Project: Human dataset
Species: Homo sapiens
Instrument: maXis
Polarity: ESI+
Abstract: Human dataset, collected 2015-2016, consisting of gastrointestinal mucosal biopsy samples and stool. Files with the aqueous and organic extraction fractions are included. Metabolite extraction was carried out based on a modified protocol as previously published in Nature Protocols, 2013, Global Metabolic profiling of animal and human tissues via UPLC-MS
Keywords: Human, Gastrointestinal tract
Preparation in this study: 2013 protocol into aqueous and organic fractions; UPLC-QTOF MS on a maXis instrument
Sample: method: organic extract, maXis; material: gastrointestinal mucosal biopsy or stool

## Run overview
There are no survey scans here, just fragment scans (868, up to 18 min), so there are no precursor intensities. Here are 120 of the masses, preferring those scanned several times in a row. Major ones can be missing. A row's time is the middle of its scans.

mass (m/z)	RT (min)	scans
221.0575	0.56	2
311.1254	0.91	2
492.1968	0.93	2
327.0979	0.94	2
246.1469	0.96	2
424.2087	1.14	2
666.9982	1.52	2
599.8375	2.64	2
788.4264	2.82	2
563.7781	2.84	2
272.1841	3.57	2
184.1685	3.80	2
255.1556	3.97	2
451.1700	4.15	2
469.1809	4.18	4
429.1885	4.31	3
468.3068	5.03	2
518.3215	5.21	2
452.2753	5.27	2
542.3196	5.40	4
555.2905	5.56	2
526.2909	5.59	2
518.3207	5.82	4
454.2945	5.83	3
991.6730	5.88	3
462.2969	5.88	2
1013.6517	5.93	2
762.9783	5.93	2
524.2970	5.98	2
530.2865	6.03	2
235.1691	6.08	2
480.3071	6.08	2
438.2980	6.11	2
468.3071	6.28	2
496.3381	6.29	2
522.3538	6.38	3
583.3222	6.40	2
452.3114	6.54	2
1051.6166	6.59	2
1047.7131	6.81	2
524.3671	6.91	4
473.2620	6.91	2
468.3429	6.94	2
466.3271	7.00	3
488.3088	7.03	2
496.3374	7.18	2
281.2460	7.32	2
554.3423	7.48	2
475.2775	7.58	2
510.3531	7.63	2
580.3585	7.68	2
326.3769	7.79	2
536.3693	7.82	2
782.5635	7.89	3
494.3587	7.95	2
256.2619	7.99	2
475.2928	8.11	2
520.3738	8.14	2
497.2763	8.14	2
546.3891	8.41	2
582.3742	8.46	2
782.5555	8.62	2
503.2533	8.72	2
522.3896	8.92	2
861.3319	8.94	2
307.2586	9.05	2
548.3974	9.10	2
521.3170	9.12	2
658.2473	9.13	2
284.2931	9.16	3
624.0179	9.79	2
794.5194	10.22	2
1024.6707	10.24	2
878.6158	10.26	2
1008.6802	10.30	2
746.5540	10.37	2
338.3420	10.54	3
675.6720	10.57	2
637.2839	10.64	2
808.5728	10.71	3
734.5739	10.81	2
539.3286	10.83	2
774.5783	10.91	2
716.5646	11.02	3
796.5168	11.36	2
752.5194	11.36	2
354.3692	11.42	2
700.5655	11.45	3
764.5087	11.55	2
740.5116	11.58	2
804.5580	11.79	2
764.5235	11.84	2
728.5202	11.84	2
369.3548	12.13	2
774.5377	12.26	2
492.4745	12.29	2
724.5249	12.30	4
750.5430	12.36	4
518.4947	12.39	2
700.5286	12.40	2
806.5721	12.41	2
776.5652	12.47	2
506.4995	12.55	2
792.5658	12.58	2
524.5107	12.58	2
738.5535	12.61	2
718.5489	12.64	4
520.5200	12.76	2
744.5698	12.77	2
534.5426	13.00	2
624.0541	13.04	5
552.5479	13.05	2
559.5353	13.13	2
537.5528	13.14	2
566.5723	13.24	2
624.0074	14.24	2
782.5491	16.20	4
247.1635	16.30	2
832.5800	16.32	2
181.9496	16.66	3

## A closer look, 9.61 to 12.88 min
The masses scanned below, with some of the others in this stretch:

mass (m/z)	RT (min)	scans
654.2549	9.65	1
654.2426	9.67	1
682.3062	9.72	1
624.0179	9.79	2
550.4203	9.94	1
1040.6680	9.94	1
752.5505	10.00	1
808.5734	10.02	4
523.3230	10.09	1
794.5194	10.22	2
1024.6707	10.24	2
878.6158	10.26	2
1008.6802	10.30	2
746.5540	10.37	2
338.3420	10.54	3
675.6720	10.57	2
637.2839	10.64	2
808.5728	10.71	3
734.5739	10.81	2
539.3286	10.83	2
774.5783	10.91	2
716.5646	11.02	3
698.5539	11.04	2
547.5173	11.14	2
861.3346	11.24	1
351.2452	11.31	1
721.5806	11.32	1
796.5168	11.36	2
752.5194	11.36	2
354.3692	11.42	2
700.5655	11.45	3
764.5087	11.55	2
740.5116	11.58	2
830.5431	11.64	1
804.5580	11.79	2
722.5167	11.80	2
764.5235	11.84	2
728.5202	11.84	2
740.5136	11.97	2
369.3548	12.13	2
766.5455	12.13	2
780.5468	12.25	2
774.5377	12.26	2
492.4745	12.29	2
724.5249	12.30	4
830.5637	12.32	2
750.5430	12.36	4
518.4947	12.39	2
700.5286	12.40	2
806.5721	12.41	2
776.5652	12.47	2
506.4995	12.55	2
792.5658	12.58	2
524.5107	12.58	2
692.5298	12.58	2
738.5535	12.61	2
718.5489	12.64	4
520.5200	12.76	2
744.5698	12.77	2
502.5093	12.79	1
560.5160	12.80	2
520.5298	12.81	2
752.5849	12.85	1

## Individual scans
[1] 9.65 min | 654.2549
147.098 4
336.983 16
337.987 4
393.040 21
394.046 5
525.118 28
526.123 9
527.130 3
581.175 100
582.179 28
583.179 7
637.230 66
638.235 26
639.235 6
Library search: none. No formula scored well. Precursor loses NH3 to 637.230.

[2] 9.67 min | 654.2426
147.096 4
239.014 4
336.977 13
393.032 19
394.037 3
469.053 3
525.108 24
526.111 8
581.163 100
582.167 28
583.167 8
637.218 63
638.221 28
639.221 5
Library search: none. Formula candidates: C30H38F2N3O11+, score 0.35. Precursor loses NH3 to 637.218.

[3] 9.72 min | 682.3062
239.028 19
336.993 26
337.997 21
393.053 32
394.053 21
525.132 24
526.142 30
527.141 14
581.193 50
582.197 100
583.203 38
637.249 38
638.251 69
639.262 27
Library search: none. No formula scored well. Precursor loses C2H7N to 637.249.

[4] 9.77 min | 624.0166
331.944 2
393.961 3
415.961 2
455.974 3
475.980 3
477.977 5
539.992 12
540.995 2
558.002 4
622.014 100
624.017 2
Likely inorganic or metal-containing ion. Confidence 0.80.

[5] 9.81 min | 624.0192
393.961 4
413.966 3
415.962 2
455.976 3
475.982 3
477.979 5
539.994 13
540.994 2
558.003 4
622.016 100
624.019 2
Likely inorganic or metal-containing ion. Confidence 0.80.

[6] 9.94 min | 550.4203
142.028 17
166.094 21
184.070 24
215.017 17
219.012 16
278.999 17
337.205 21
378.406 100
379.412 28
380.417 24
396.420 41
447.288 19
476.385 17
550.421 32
Ion formula C29H61NO6P+; adduct and structure open. A better scan would help confirm this.

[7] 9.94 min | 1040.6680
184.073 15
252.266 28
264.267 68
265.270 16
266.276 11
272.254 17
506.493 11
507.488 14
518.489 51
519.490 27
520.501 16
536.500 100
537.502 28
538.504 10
Ion formula probably C52H98NO19+. Confidence 0.59.
Annotated peaks: 252.266 C17H34N+; 264.267 C18H34N+; 506.493 C33H64NO2+; 507.488 C37H63+; 518.489 C34H64NO2+; 519.490 C38H63+

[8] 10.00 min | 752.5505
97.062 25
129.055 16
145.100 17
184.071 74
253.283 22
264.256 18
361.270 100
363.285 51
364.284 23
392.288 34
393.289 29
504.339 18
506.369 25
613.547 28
Ion formula probably C43H79NO7P+. A better scan would help confirm this. Confidence 0.89.
Annotated peaks: 129.055 C6H9O3+; 145.100 C11H13+; 361.270 C23H37O3+; 363.285 C23H39O3+; 364.284 C22H38NO3+; 392.288 C20H43NO4P+; 504.339 C26H51NO6P+

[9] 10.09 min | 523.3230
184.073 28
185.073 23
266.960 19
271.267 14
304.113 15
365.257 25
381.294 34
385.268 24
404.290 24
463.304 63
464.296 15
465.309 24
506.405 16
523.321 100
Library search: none. No formula scored well. Precursor loses C2H4O2 to 463.304.

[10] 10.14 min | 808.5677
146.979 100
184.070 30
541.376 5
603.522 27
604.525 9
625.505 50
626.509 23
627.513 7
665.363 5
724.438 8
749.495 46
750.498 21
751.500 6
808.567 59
Ion formula probably C42H83NO11P+. A better scan would help confirm this. Confidence 0.72.
Ranked candidates for C42H82NO11P [M+H]+: CCCCCCCCCCCCCCCC(=O)OCC(COP(=O)([O-])OCC[N+](C)(C)C)OC(=O)CCCCCCCC1OOC(CCCCCCCC)O1 28%; other 72%
Annotated peaks: 146.979 C3HNO6+•; 749.495 C39H74O11P+; 808.567 C42H83NO11P+ (precursor)

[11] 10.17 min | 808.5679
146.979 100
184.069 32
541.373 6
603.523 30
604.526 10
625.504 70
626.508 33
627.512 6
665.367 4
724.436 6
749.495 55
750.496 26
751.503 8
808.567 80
Ion C42H83NO11P+, likely [M+H]+ of C42H82NO11P; structure open. A better scan would help confirm this. Confidence 0.70.
Ranked candidates for C42H82NO11P [M+H]+: CCCCCCCCCCCCCCCC(=O)OCC(COP(=O)([O-])OCC[N+](C)(C)C)OC(=O)CCCCCCCC1OOC(CCCCCCCC)O1 28%; other 72%
Annotated peaks: 146.979 C3HNO6+•; 541.373 C30H53O8+; 749.495 C39H74O11P+; 751.503 C39H76O11P+; 808.567 C42H83NO11P+ (precursor)

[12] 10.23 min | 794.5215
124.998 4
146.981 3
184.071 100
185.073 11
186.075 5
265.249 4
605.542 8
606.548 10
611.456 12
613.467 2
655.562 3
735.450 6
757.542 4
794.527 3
Ion formula probably C42H78NNaO9P+. A better scan would help confirm this. Confidence 0.68.
Annotated peaks: 735.450 C39H69NaO9P+; 794.527 C42H78NNaO9P+ (precursor)

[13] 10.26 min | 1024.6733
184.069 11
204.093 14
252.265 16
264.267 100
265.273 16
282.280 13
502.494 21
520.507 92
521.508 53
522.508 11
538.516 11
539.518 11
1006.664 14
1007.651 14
Tentatively iGb3Cer d18:1/16:0, CCCCCCCCCCCCCC=CC(O)C(COC1OC(CO)C(OC2OC(CO)C(O)C(OC3OC(CO)C(O)C(O)C3O)C2O)C(O)C1O)NC(=O)CCCCCCCCCCCCCCC or a related isomer (C52H97NO18, [M+H]+). Some main peaks are unassigned, so the spectrum may be mixed.

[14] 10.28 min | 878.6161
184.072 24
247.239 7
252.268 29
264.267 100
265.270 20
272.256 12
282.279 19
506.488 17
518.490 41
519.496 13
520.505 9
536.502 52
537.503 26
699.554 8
A weak lead: Hex2Cer 34:1;O3, C46H87NO14, [M+H]+. Confidence 0.76.
Annotated peaks: 252.268 C17H34N+; 264.267 C18H34N+; 272.256 C16H34NO2+; 282.279 C18H36NO+; 506.488 C33H64NO2+; 518.490 C34H64NO2+; 520.505 C34H66NO2+; 536.502 C34H66NO3+; 699.554 C44H75O6+

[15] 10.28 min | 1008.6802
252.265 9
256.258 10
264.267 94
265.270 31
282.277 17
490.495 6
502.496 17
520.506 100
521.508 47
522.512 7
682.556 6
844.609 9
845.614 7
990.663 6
Ion formula C52H98NO17+; adduct and structure open. Some main peaks are unassigned, so the spectrum may be mixed.

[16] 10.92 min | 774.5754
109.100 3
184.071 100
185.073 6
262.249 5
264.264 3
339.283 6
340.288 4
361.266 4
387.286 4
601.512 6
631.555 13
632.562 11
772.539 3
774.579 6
A weak lead: PC O-38:6, C46H82NO7P, [M+H-H2O]+. Confidence 0.56.

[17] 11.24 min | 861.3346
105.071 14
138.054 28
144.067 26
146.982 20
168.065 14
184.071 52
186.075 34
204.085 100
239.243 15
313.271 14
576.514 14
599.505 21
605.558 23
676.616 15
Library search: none. No formula scored well. Fragments with one fitting formula: 168.065 C8H10NO3+.

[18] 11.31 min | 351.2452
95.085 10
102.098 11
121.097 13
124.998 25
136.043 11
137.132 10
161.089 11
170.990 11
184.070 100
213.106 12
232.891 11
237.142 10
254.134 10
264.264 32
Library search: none. No formula scored well. Fragments with one fitting formula: 137.132 C10H17+, 95.085 C7H11+.

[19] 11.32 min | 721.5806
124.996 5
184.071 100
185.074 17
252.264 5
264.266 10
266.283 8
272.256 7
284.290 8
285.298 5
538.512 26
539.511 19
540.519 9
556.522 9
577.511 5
Ion formula probably C39H82N2O7P+.

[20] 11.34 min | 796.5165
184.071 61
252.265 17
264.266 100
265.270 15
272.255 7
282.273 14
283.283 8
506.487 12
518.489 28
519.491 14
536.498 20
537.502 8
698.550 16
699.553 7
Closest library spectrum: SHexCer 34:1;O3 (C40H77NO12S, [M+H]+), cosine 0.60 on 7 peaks; too weak to name it. No formula scored well.

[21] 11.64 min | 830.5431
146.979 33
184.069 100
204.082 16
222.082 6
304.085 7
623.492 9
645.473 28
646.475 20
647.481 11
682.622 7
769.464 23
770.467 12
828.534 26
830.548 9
Ion formula probably C46H80NNaO8P+. The selected precursor is its M+2 isotope peak. Confidence 0.55.

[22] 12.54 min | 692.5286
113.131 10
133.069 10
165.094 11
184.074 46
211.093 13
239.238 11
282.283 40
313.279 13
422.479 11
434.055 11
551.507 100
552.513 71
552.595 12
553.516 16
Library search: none. No formula scored well. Precursor loses C2H8NO4P to 551.507. Fragments with one fitting formula: 113.131 C8H17+.

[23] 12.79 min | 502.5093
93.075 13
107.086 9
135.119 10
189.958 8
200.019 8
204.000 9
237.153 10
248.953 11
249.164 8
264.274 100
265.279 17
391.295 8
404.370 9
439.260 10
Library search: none. No formula scored well. Fragments with one fitting formula: 107.086 C8H11+.

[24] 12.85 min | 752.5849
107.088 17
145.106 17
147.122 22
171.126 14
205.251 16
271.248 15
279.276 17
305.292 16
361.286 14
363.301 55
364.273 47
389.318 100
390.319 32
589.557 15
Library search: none. No formula scored well.

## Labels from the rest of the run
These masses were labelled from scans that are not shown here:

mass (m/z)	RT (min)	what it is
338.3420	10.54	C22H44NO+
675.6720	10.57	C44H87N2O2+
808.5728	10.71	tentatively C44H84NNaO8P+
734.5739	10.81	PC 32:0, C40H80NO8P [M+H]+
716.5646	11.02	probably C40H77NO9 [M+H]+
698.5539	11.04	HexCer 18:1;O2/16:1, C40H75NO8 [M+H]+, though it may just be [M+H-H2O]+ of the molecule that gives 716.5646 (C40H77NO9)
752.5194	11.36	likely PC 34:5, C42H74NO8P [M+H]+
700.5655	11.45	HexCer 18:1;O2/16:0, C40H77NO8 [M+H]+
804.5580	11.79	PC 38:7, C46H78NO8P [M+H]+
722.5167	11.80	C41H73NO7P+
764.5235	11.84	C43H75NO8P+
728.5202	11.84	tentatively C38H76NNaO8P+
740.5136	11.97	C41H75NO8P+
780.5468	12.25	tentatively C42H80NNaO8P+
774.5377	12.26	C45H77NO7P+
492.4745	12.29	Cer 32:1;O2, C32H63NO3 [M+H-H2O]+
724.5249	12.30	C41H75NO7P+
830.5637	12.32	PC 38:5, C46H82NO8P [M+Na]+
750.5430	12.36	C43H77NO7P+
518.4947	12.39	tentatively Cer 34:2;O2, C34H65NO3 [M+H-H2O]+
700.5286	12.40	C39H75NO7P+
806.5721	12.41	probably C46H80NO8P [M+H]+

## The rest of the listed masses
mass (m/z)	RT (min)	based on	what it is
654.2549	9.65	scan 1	unknown
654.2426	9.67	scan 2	unknown
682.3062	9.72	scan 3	unknown
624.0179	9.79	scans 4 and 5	probably an inorganic or metal-containing ion
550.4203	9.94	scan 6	probably C29H61NO6P+
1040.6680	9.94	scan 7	tentatively C52H98NO19+
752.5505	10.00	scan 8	tentatively C43H79NO7P+
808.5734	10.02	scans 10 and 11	probably C42H82NO11P [M+H]+
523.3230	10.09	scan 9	unknown
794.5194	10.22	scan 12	tentatively C42H78NNaO9P+
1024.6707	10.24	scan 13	tentatively iGb3Cer d18:1/16:0 or an isomer, C52H97NO18 [M+H]+ (the spectrum may be mixed)
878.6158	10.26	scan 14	tentatively Hex2Cer 34:1;O3, C46H87NO14 [M+H]+
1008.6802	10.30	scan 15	probably C52H98NO17+ (the spectrum may be mixed)
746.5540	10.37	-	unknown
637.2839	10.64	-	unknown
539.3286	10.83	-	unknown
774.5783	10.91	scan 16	tentatively PC O-38:6, C46H82NO7P [M+H-H2O]+
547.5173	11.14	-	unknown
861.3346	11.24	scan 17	unknown
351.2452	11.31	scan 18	unknown
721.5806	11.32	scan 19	tentatively C39H82N2O7P+
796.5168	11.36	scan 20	unknown
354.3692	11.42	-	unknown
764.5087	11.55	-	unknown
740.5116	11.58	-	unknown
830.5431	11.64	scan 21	perhaps an isotope peak of C46H80NNaO8P+
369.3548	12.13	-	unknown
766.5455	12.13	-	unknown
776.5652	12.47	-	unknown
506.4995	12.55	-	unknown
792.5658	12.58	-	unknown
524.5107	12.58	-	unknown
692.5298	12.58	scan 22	unknown
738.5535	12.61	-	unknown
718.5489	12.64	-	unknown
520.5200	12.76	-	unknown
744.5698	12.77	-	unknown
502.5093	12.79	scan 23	unknown
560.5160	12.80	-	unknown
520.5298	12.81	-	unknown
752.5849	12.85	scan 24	unknown